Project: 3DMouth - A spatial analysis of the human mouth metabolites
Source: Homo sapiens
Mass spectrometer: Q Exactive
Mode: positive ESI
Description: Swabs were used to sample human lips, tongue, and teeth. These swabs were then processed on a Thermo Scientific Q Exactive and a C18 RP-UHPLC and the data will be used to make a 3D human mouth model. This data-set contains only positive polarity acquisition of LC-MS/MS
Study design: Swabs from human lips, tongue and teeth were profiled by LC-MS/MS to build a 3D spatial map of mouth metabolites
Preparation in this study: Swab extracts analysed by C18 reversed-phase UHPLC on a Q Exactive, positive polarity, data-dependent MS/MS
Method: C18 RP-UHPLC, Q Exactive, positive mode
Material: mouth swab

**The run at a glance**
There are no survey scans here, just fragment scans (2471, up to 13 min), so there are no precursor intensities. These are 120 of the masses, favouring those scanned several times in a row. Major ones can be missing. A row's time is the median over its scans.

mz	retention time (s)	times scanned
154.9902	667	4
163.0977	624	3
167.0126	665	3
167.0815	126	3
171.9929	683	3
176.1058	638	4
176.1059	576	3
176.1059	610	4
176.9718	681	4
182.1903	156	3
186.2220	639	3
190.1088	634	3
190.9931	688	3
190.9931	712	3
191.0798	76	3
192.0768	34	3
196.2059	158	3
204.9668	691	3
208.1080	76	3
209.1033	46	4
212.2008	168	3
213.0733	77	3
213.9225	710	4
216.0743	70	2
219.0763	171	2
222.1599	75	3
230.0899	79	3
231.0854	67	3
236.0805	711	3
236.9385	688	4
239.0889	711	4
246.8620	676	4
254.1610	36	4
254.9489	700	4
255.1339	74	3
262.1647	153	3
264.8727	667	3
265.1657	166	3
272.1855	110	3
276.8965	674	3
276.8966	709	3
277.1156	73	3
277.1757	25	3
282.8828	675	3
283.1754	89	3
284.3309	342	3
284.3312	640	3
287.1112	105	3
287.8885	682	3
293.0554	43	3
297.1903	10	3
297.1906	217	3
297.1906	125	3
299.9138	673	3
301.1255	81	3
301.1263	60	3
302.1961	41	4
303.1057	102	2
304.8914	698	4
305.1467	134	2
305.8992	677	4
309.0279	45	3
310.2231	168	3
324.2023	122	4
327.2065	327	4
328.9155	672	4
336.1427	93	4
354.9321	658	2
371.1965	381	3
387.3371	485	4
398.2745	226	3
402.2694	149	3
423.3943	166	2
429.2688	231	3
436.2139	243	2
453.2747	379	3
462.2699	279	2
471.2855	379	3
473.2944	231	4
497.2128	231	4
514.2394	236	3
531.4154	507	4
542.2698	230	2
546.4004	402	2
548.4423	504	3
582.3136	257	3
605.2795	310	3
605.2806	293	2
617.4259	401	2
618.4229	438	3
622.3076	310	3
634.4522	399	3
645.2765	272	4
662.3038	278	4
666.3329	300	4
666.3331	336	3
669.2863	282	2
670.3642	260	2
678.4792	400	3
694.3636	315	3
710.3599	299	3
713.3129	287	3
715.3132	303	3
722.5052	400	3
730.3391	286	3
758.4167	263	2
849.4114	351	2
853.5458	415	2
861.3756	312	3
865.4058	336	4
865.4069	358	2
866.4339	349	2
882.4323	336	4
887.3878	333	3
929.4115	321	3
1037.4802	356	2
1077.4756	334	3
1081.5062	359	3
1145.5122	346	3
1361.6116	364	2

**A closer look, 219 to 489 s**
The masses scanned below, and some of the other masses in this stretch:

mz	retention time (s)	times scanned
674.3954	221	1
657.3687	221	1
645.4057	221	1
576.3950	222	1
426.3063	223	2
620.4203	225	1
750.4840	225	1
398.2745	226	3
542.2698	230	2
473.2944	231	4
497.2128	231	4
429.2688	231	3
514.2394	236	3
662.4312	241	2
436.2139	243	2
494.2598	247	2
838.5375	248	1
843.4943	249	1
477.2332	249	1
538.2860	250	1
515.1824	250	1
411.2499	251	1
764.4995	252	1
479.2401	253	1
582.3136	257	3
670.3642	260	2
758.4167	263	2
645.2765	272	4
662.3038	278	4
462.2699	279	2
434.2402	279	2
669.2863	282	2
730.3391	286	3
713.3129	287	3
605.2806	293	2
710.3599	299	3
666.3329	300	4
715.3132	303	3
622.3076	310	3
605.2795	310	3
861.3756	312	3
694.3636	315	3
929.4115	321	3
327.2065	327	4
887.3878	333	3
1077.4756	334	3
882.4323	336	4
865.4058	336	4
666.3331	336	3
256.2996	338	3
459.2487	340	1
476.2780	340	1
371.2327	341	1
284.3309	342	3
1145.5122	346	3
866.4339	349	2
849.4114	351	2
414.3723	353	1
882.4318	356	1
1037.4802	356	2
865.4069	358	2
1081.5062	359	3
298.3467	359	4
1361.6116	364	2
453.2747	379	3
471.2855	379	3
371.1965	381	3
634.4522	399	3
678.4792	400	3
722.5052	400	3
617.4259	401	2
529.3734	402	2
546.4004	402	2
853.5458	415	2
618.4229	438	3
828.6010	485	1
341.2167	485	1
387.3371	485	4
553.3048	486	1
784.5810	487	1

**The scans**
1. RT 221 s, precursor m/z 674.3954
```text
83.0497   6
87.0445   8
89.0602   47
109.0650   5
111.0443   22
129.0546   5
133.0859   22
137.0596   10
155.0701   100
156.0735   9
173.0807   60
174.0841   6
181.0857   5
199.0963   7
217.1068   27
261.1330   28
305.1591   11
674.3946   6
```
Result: Likely formula C30H56O15 ([M+NH4]+, ion C30H60NO15+). Confidence 0.93.
Peak formulas, by exact mass: 674.3946 precursor; 305.1591 C14H25O7+; 261.1330 C12H21O6+; 217.1068 C10H17O5+; 199.0963 C10H15O4+; 181.0857 C10H13O3+; 137.0596 C8H9O2+; 129.0546 C6H9O3+; 111.0443 C6H7O2+; 109.0650 C7H9O+; 89.0602 C4H9O2+; 87.0445 C4H7O2+; 83.0497 C5H7O+

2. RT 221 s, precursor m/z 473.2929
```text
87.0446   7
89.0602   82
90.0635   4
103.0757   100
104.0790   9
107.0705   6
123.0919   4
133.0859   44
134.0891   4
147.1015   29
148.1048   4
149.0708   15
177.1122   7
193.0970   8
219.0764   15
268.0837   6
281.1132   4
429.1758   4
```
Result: Likely formula C21H44O11 ([M+H]+, ion C21H45O11+). Confidence 0.97.
Peak formulas, by exact mass: 177.1122 C8H17O4+; 147.1015 C7H15O3+; 107.0705 C4H11O3+; 103.0757 C5H11O2+; 89.0602 C4H9O2+; 87.0446 C4H7O2+

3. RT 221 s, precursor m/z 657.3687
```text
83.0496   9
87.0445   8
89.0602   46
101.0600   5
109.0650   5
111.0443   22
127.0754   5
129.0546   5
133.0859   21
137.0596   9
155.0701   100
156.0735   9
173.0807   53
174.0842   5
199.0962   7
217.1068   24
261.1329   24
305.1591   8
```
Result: Elutes with scan 1, and the two masses fit one molecule, C30H56O15, as [M+NH4]+ there and [M+H]+ here. The ion is then C30H57O15+.
Peak formulas, by exact mass: 305.1591 C14H25O7+; 261.1329 C12H21O6+; 217.1068 C10H17O5+; 199.0962 C10H15O4+; 137.0596 C8H9O2+; 129.0546 C6H9O3+; 127.0754 C7H11O2+; 111.0443 C6H7O2+; 109.0650 C7H9O+; 101.0600 C5H9O2+; 89.0602 C4H9O2+; 87.0445 C4H7O2+; 83.0496 C5H7O+

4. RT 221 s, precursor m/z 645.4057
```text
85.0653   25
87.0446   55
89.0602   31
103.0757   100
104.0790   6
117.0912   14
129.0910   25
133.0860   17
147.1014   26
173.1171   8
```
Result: The ion is C30H61O14+. Confidence 1.00.
Peak formulas, by exact mass: 173.1171 C9H17O3+; 147.1014 C7H15O3+; 129.0910 C7H13O2+; 117.0912 C6H13O2+; 103.0757 C5H11O2+; 89.0602 C4H9O2+; 87.0446 C4H7O2+; 85.0653 C5H9O+

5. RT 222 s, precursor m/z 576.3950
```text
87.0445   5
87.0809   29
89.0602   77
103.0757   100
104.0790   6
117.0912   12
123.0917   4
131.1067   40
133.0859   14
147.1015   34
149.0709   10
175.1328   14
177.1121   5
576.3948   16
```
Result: Likely formula C26H54O12 ([M+NH4]+, ion C26H58NO12+). Confidence 1.00.
Possible structures for C26H54O12 [M+NH4]+ (probability): 0.07 COCCOCCOCCOCCOCCOCCOCCOCCOCCOCCOCCOC(C)C; 0.07 CCCOCCOCCOCCOCCOCCOCCOCCOCCOCCOCCOCCOC; 0.86 other
Peak formulas, by exact mass: 576.3948 precursor; 177.1121 C8H17O4+; 175.1328 C9H19O3+; 147.1015 C7H15O3+; 131.1067 C7H15O2+; 117.0912 C6H13O2+; 103.0757 C5H11O2+; 89.0602 C4H9O2+; 87.0809 C5H11O+; 87.0445 C4H7O2+

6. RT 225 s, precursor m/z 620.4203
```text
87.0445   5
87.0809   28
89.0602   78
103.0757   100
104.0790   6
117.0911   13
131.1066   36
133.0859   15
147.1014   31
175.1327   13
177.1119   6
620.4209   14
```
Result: Likely formula C28H58O13 ([M+NH4]+, ion C28H62NO13+). Confidence 1.00.
Peak formulas, by exact mass: 620.4209 precursor; 177.1119 C8H17O4+; 175.1327 C9H19O3+; 147.1014 C7H15O3+; 131.1066 C7H15O2+; 117.0911 C6H13O2+; 103.0757 C5H11O2+; 89.0602 C4H9O2+; 87.0809 C5H11O+; 87.0445 C4H7O2+

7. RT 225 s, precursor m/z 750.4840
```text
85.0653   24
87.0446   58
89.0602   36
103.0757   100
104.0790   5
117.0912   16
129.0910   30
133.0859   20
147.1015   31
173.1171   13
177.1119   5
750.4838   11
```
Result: Likely formula C34H68O16 ([M+NH4]+, ion C34H72NO16+). Confidence 0.98.
Possible structures for C34H68O16 [M+NH4]+ (probability): 0.44 C=CCOCCOCCOCCOCCOCCOCCOCCOCCOCCOCCOCCOCCOCCOCCOCCOC; 0.03 C=C(C)OCCOCCOCCOCCOCCOCCOCCOCCOCCOCCOCCOCCOCCOCCOCCOC (in silico); 0.03 C=COCCCOCCOCCOCCOCCOCCOCCOCCOCCOCCOCCOCCOCCOCCOCCOC; 0.03 COCCOCCOCCOCCOCCOCCOCCOCCOCCOCCOCCOCCOCCOCCOC1CCCCO1 (in silico); 0.47 other
Peak formulas, by exact mass: 750.4838 precursor; 177.1119 C8H17O4+; 173.1171 C9H17O3+; 147.1015 C7H15O3+; 129.0910 C7H13O2+; 117.0912 C6H13O2+; 103.0757 C5H11O2+; 89.0602 C4H9O2+; 87.0446 C4H7O2+; 85.0653 C5H9O+

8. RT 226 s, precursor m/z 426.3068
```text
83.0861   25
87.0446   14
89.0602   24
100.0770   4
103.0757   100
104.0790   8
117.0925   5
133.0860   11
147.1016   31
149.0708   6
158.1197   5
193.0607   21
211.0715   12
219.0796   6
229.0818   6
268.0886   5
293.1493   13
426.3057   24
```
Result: The ion is C20H44NO8+. Confidence 0.91.
Peak formulas, by exact mass: 426.3057 precursor; 158.1197 C8H16NO2+; 147.1016 C7H15O3+; 117.0925 C6H13O2+; 103.0757 C5H11O2+; 89.0602 C4H9O2+; 87.0446 C4H7O2+; 83.0861 C6H11+

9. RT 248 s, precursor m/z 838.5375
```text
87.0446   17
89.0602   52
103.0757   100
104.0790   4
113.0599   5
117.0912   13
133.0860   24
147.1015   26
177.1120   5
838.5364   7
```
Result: Likely formula C38H76O18 ([M+NH4]+, ion C38H80NO18+). Confidence 0.75.
Possible structures for C38H76O18 [M+NH4]+ (probability): 0.32 C=CCOCCOCCOCCOCCOCCOCCOCCOCCOCCOCCOCCOCCOCCOCCOCCOCCOCCOC; 0.05 C=COCCCOCCOCCOCCOCCOCCOCCOCCOCCOCCOCCOCCOCCOCCOCCOCCOCCOC; 0.63 other
Peak formulas, by exact mass: 838.5364 precursor; 177.1120 C8H17O4+; 147.1015 C7H15O3+; 117.0912 C6H13O2+; 113.0599 C6H9O2+; 103.0757 C5H11O2+; 89.0602 C4H9O2+; 87.0446 C4H7O2+

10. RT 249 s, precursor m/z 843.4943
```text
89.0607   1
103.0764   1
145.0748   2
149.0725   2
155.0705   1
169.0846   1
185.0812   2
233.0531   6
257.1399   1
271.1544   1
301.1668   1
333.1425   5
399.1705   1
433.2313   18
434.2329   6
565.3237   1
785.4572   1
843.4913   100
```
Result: Elutes with scan 9, and the two masses fit one molecule, C38H76O18, as [M+NH4]+ there and [M+Na]+ here. That would make the ion C38H76NaO18+.
Peak formulas, by exact mass: 843.4913 precursor; 565.3237 C25H50NaO12+; 433.2313 C17H37O12+; 333.1425 C11H25O11+; 169.0846 C7H14NaO3+; 103.0764 C5H11O2+; 89.0607 C4H9O2+

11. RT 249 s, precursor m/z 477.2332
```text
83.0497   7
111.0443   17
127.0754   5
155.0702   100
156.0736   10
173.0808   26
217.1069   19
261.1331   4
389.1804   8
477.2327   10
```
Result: Likely formula C22H36O11 ([M+H]+, ion C22H37O11+). Confidence 0.79.
Possible structures for C22H36O11 [M+H]+ (probability): 0.20 O=C1CCCCC(=O)OCCOCCOC(=O)CCCCC(=O)OCCOCCOCCO1 (in silico); 0.80 other
Peak formulas, by exact mass: 477.2327 precursor; 389.1804 C18H29O9+ loss of C4H8O2; 261.1331 C12H21O6+; 217.1069 C10H17O5+; 127.0754 C7H11O2+; 111.0443 C6H7O2+; 83.0497 C5H7O+

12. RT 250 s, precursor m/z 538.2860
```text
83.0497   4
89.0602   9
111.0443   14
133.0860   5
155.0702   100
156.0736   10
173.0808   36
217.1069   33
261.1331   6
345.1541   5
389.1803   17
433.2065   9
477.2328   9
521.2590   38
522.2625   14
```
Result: Likely formula C24H40O12 ([M+NH4]+, ion C24H44NO12+). Confidence 0.88.
Peak formulas, by exact mass: 521.2590 C24H41O12+ loss of NH3; 477.2328 C22H37O11+ loss of C2H7NO; 433.2065 C20H33O10+; 389.1803 C18H29O9+; 345.1541 C16H25O8+; 261.1331 C12H21O6+; 217.1069 C10H17O5+; 111.0443 C6H7O2+; 89.0602 C4H9O2+; 83.0497 C5H7O+

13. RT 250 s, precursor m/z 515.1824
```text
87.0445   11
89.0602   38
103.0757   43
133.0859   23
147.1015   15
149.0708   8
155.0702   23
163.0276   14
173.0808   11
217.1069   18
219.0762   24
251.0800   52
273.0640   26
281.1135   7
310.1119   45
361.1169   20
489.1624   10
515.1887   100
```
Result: By mass alone: 89.0602 C4H9O2+, 87.0445 C4H7O2+.

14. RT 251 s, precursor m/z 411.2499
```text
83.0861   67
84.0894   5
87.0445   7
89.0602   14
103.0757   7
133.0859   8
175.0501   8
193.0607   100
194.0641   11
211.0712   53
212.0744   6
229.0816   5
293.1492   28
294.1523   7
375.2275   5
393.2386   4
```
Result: Candidate ion formulas, none certain: C21H35N2O6+, score 0.68. Top candidate: [M+H]+ of C21H34N2O6. If C21H35N2O6+: fragments: 393.2386 C21H33N2O5+, 375.2275 C21H31N2O4+, 293.1492 C15H21N2O4+, 229.0816 C9H13N2O5+, 211.0712 C9H11N2O4+, 193.0607 C9H9N2O3+, 175.0501 C9H7N2O2+, 103.0757 C5H11O2+, 87.0445 C4H7O2+, 83.0861 C6H11+.

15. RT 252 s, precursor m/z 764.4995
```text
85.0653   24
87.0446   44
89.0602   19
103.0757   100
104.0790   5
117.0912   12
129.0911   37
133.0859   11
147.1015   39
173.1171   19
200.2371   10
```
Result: Likely formula C35H70O16 ([M+NH4]+, ion C35H74NO16+). Confidence 0.85.
Peak formulas, by exact mass: 200.2371 C13H30N+; 173.1171 C9H17O3+; 147.1015 C7H15O3+; 129.0911 C7H13O2+; 117.0912 C6H13O2+; 103.0757 C5H11O2+; 89.0602 C4H9O2+; 87.0446 C4H7O2+; 85.0653 C5H9O+

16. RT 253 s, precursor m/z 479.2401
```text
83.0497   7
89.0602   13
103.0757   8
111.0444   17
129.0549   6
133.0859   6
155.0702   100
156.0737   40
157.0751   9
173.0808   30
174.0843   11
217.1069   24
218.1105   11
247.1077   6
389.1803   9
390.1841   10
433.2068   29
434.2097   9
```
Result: Best ion formula, uncertain: C22H37O11+. The selected precursor is its M+2 isotope peak. Confidence 0.63.

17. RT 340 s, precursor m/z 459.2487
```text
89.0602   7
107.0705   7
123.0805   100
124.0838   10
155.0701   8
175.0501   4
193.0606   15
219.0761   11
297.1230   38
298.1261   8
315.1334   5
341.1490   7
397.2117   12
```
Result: Likely formula C25H34N2O6 ([M+H]+, ion C25H35N2O6+). Confidence 0.92.
Peak formulas, by exact mass: 397.2117 C23H29N2O4+ loss of C2H6O2; 341.1490 C19H21N2O4+; 315.1334 C17H19N2O4+; 297.1230 C17H17N2O3+; 219.0761 C11H11N2O3+; 193.0606 C9H9N2O3+; 175.0501 C9H7N2O2+; 123.0805 C8H11O+; 107.0705 C4H11O3+

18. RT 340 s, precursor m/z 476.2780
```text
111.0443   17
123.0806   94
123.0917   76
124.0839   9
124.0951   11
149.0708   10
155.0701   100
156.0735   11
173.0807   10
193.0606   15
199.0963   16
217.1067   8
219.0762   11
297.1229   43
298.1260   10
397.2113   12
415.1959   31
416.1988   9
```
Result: Appears at about the same time as scan 17, and the two masses fit one molecule, C25H34N2O6, as [M+H]+ there and [M+NH4]+ here. So this ion is probably C25H38N3O6+.
Peak formulas, by exact mass: 397.2113 C23H29N2O4+; 219.0762 C11H11N2O3+; 199.0963 C10H15O4+; 193.0606 C9H9N2O3+; 149.0708 C8H9N2O+; 123.0917 C7H11N2+; 123.0806 C8H11O+; 111.0443 C6H7O2+

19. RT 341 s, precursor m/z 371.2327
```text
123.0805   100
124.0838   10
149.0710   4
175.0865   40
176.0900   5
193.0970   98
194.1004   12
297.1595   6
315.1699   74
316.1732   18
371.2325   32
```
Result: Likely formula C22H30N2O3 ([M+H]+, ion C22H31N2O3+). Confidence 0.90.
Peak formulas, by exact mass: 371.2325 precursor; 315.1699 C18H23N2O3+ loss of C4H8; 297.1595 C18H21N2O2+ loss of C4H10O; 193.0970 C10H13N2O2+; 175.0865 C10H11N2O+; 149.0710 C8H9N2O+; 123.0805 C8H11O+

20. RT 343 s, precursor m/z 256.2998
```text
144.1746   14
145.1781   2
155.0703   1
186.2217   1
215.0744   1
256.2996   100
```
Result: The ion is C17H38N+. Confidence 1.00.
Peak formulas, by exact mass: 256.2996 precursor; 186.2217 C12H28N+ loss of C5H10; 144.1746 C9H22N+

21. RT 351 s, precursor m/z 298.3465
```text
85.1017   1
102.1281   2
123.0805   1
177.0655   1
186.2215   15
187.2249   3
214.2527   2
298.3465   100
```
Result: The ion is C20H44N+. Confidence 0.97.
Peak formulas, by exact mass: 298.3465 precursor; 214.2527 C14H32N+ loss of C6H12; 186.2215 C12H28N+; 102.1281 C6H16N+; 85.1017 C6H13+

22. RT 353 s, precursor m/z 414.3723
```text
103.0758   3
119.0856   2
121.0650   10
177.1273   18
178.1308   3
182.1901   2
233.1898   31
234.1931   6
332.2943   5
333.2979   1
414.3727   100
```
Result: Likely formula C28H47NO ([M+H]+, ion C28H48NO+). Confidence 0.97.
Possible structures for C28H47NO [M+H]+ (probability): 0.20 CC(C)(C)c1cc(CCN(C2CCCCC2)C2CCCCC2)cc(C(C)(C)C)c1O (in silico); 0.80 other
Peak formulas, by exact mass: 414.3727 precursor; 332.2943 C22H38NO+ loss of C6H10; 233.1898 C16H25O+; 182.1901 C12H24N+; 177.1273 C12H17O+; 121.0650 C8H9O+; 119.0856 C9H11+

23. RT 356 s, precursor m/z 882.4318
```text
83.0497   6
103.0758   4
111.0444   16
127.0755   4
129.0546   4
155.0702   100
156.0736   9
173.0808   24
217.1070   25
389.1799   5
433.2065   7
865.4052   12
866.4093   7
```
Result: Likely formula C40H64O20 ([M+NH4]+, ion C40H68NO20+). Confidence 0.92.
Peak formulas, by exact mass: 866.4093 C39H64NO20+ loss of CH4; 865.4052 C40H65O20+ loss of NH3; 217.1070 C10H17O5+; 129.0546 C6H9O3+; 127.0755 C7H11O2+; 111.0444 C6H7O2+; 103.0758 C5H11O2+; 83.0497 C5H7O+

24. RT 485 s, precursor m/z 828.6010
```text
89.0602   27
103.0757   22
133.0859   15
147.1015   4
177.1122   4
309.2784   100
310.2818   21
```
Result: Tentatively CCCCCCCCC=CCCCCCCCC(=O)OCCOCCOCCOCCOCCOCCOCCOCCOCCOCCOCCOCCO or a related isomer (C42H82O14, [M+NH4]+). Confidence 0.67.
Peak formulas, by exact mass: 309.2784 C20H37O2+; 177.1122 C8H17O4+; 147.1015 C7H15O3+; 103.0757 C5H11O2+; 89.0602 C4H9O2+

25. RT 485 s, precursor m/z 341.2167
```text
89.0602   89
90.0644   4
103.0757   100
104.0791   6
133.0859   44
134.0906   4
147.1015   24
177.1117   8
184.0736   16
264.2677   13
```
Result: Tentatively COCCOCCOCCOCCOCCOCCOCCO or a related isomer (C15H32O8, [M+H]+). Confidence 0.52. Class: Organooxygen compounds.
Possible structures for C15H32O8 [M+H]+ (probability): 0.40 COCCOCCOCCOCCOCCOCCOCCO; 0.60 other
Peak formulas, by exact mass: 177.1117 C8H17O4+; 147.1015 C7H15O3+; 103.0757 C5H11O2+; 89.0602 C4H9O2+

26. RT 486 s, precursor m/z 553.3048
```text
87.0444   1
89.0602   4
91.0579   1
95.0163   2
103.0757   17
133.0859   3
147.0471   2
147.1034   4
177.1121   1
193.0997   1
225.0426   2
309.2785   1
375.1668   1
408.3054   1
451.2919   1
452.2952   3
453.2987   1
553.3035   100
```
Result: By mass alone: 89.0602 C4H9O2+, 87.0444 C4H7O2+.

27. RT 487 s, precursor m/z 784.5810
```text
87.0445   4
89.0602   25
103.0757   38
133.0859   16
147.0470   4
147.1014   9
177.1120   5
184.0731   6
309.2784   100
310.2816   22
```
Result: Likely formula C40H78O13 ([M+NH4]+, ion C40H82NO13+). Confidence 0.80.
Possible structures for C40H78O13 [M+NH4]+ (probability): 0.11 CCCCCCCCC=CCCCCCCCC(=O)OCCOCCOCCOCCOCCOCCOCCOCCOCCOCCOCCO (in silico); 0.89 other
Peak formulas, by exact mass: 309.2784 C20H37O2+; 177.1120 C8H17O4+; 147.1014 C7H15O3+; 103.0757 C5H11O2+; 89.0602 C4H9O2+; 87.0445 C4H7O2+

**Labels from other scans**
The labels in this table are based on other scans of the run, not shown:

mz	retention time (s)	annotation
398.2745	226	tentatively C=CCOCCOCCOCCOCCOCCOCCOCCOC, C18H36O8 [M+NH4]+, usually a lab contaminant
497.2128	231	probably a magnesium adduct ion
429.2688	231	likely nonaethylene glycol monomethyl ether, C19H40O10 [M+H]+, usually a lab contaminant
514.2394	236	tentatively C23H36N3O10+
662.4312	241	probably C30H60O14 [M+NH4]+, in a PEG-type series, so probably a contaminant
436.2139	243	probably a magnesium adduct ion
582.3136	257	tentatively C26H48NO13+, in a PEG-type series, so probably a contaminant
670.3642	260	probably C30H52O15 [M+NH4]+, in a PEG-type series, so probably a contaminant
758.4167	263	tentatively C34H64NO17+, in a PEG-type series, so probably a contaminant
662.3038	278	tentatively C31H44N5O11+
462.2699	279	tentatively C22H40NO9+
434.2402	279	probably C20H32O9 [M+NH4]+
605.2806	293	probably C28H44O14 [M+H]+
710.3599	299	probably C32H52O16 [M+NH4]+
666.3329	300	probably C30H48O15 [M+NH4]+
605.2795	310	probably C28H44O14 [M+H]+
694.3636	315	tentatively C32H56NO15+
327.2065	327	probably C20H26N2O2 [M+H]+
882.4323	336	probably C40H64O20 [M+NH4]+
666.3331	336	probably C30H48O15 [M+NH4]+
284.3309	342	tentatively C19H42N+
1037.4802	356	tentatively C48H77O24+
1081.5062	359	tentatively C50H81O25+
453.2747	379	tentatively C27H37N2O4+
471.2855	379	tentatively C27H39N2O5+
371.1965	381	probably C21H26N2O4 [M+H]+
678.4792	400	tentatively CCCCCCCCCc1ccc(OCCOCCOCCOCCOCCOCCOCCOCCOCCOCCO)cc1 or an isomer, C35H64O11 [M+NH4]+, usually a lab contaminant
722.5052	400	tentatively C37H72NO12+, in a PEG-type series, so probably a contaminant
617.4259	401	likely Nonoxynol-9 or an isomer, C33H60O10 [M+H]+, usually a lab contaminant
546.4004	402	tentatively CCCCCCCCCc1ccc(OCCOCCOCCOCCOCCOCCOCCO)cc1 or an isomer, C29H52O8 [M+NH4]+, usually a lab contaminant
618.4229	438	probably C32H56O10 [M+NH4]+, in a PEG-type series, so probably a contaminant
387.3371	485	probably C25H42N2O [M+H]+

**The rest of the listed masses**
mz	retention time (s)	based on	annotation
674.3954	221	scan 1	probably C30H56O15 [M+NH4]+, in a PEG-type series, so probably a contaminant
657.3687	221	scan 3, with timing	probably [M+H]+ of the molecule that gives 674.3954 (C30H56O15), in a PEG-type series, so probably a contaminant
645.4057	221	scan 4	C30H61O14+, in a PEG-type series, so probably a contaminant
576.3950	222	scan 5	probably C26H54O12 [M+NH4]+, in a PEG-type series, so probably a contaminant
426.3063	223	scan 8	C20H44NO8+, in a PEG-type series, so probably a contaminant
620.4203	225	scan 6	probably C28H58O13 [M+NH4]+, in a PEG-type series, so probably a contaminant
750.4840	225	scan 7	probably C34H68O16 [M+NH4]+, in a PEG-type series, so probably a contaminant
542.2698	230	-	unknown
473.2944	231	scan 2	probably C21H44O11 [M+H]+, in a PEG-type series, so probably a contaminant
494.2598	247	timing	probably [M+NH4]+ of the molecule that gives 477.2332 (C22H36O11), in a PEG-type series, so probably a contaminant
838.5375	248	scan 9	probably C38H76O18 [M+NH4]+, in a PEG-type series, so probably a contaminant
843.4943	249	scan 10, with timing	probably [M+Na]+ of the molecule that gives 838.5375 (C38H76O18), in a PEG-type series, so probably a contaminant
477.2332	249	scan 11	probably C22H36O11 [M+H]+, in a PEG-type series, so probably a contaminant
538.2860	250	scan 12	probably C24H40O12 [M+NH4]+, in a PEG-type series, so probably a contaminant
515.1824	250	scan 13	unknown
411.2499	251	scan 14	unknown
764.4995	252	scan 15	probably C35H70O16 [M+NH4]+, in a PEG-type series, so probably a contaminant
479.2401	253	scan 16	perhaps an isotope peak of C22H37O11+
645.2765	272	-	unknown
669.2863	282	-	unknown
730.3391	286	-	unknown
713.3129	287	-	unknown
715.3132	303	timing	probably [M+Na]+ of the molecule that gives 710.3599 (C32H52O16)
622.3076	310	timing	probably [M+NH4]+ of the molecule that gives 605.2795 (C28H44O14)
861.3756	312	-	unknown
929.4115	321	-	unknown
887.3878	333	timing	probably [M+Na]+ of the molecule that gives 882.4323 (C40H64O20)
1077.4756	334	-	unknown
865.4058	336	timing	probably [M+H]+ of the molecule that gives 882.4323 (C40H64O20)
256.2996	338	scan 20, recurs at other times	C17H38N+ (perhaps background, or a peak's tail)
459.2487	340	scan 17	probably C25H34N2O6 [M+H]+
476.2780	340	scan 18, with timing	probably [M+NH4]+ of the molecule that gives 459.2487 (C25H34N2O6)
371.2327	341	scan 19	probably C22H30N2O3 [M+H]+
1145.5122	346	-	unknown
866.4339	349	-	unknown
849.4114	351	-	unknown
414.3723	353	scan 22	probably C28H47NO [M+H]+
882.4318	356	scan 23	probably C40H64O20 [M+NH4]+
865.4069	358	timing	probably [M+H]+ of the molecule that gives 882.4318 (C40H64O20)
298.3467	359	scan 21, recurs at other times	C20H44N+ (perhaps background, or a peak's tail)
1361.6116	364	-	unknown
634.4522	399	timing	probably [M+NH4]+ of the molecule that gives 617.4259 (likely Nonoxynol-9 or an isomer), usually a lab contaminant
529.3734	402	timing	probably [M+H]+ of the molecule that gives 546.4004 (tentatively CCCCCCCCCc1ccc(OCCOCCOCCOCCOCCOCCOCCO)cc1 or an isomer), usually a lab contaminant
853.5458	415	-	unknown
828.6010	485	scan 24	tentatively CCCCCCCCC=CCCCCCCCC(=O)OCCOCCOCCOCCOCCOCCOCCOCCOCCOCCOCCOCCO or an isomer, C42H82O14 [M+NH4]+, usually a lab contaminant
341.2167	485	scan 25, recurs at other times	tentatively COCCOCCOCCOCCOCCOCCOCCO or an isomer, C15H32O8 [M+H]+, usually a lab contaminant (perhaps background, or a peak's tail)
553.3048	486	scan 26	unknown
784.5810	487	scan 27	probably C40H78O13 [M+NH4]+

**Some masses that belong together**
- At 221 s, 2 masses probably come from one molecule, C30H56O15, in a PEG-type series, so probably a contaminant: 674.3954 [M+NH4]+ and 657.3687 [M+H]+.
- At 248 s, 2 masses probably come from one molecule, C38H76O18, in a PEG-type series, so probably a contaminant: 838.5375 [M+NH4]+ and 843.4943 [M+Na]+.
- At 249 s, 2 masses probably come from one molecule, C22H36O11, in a PEG-type series, so probably a contaminant: 477.2332 [M+H]+ and 494.2598 [M+NH4]+.
- At 299 s, 2 masses probably come from one molecule, C32H52O16: 710.3599 [M+NH4]+ and 715.3132 [M+Na]+.
- At 310 s, 2 masses probably come from one molecule, C28H44O14: 605.2795 [M+H]+ and 622.3076 [M+NH4]+.
- At 336 s, 3 masses probably come from one molecule, C40H64O20: 882.4323 [M+NH4]+, 865.4058 [M+H]+ and 887.3878 [M+Na]+.
- At 340 s, 2 masses probably come from one molecule, C25H34N2O6: 459.2487 [M+H]+ and 476.2780 [M+NH4]+.
- At 356 s, 2 masses probably come from one molecule, C40H64O20: 882.4318 [M+NH4]+ and 865.4069 [M+H]+.
- At 401 s, 2 masses probably come from one molecule, likely Nonoxynol-9 or an isomer (C33H60O10), usually a lab contaminant: 617.4259 [M+H]+ and 634.4522 [M+NH4]+.
- At 402 s, 2 masses probably come from one molecule, tentatively CCCCCCCCCc1ccc(OCCOCCOCCOCCOCCOCCOCCO)cc1 or an isomer (C29H52O8), usually a lab contaminant: 546.4004 [M+NH4]+ and 529.3734 [M+H]+.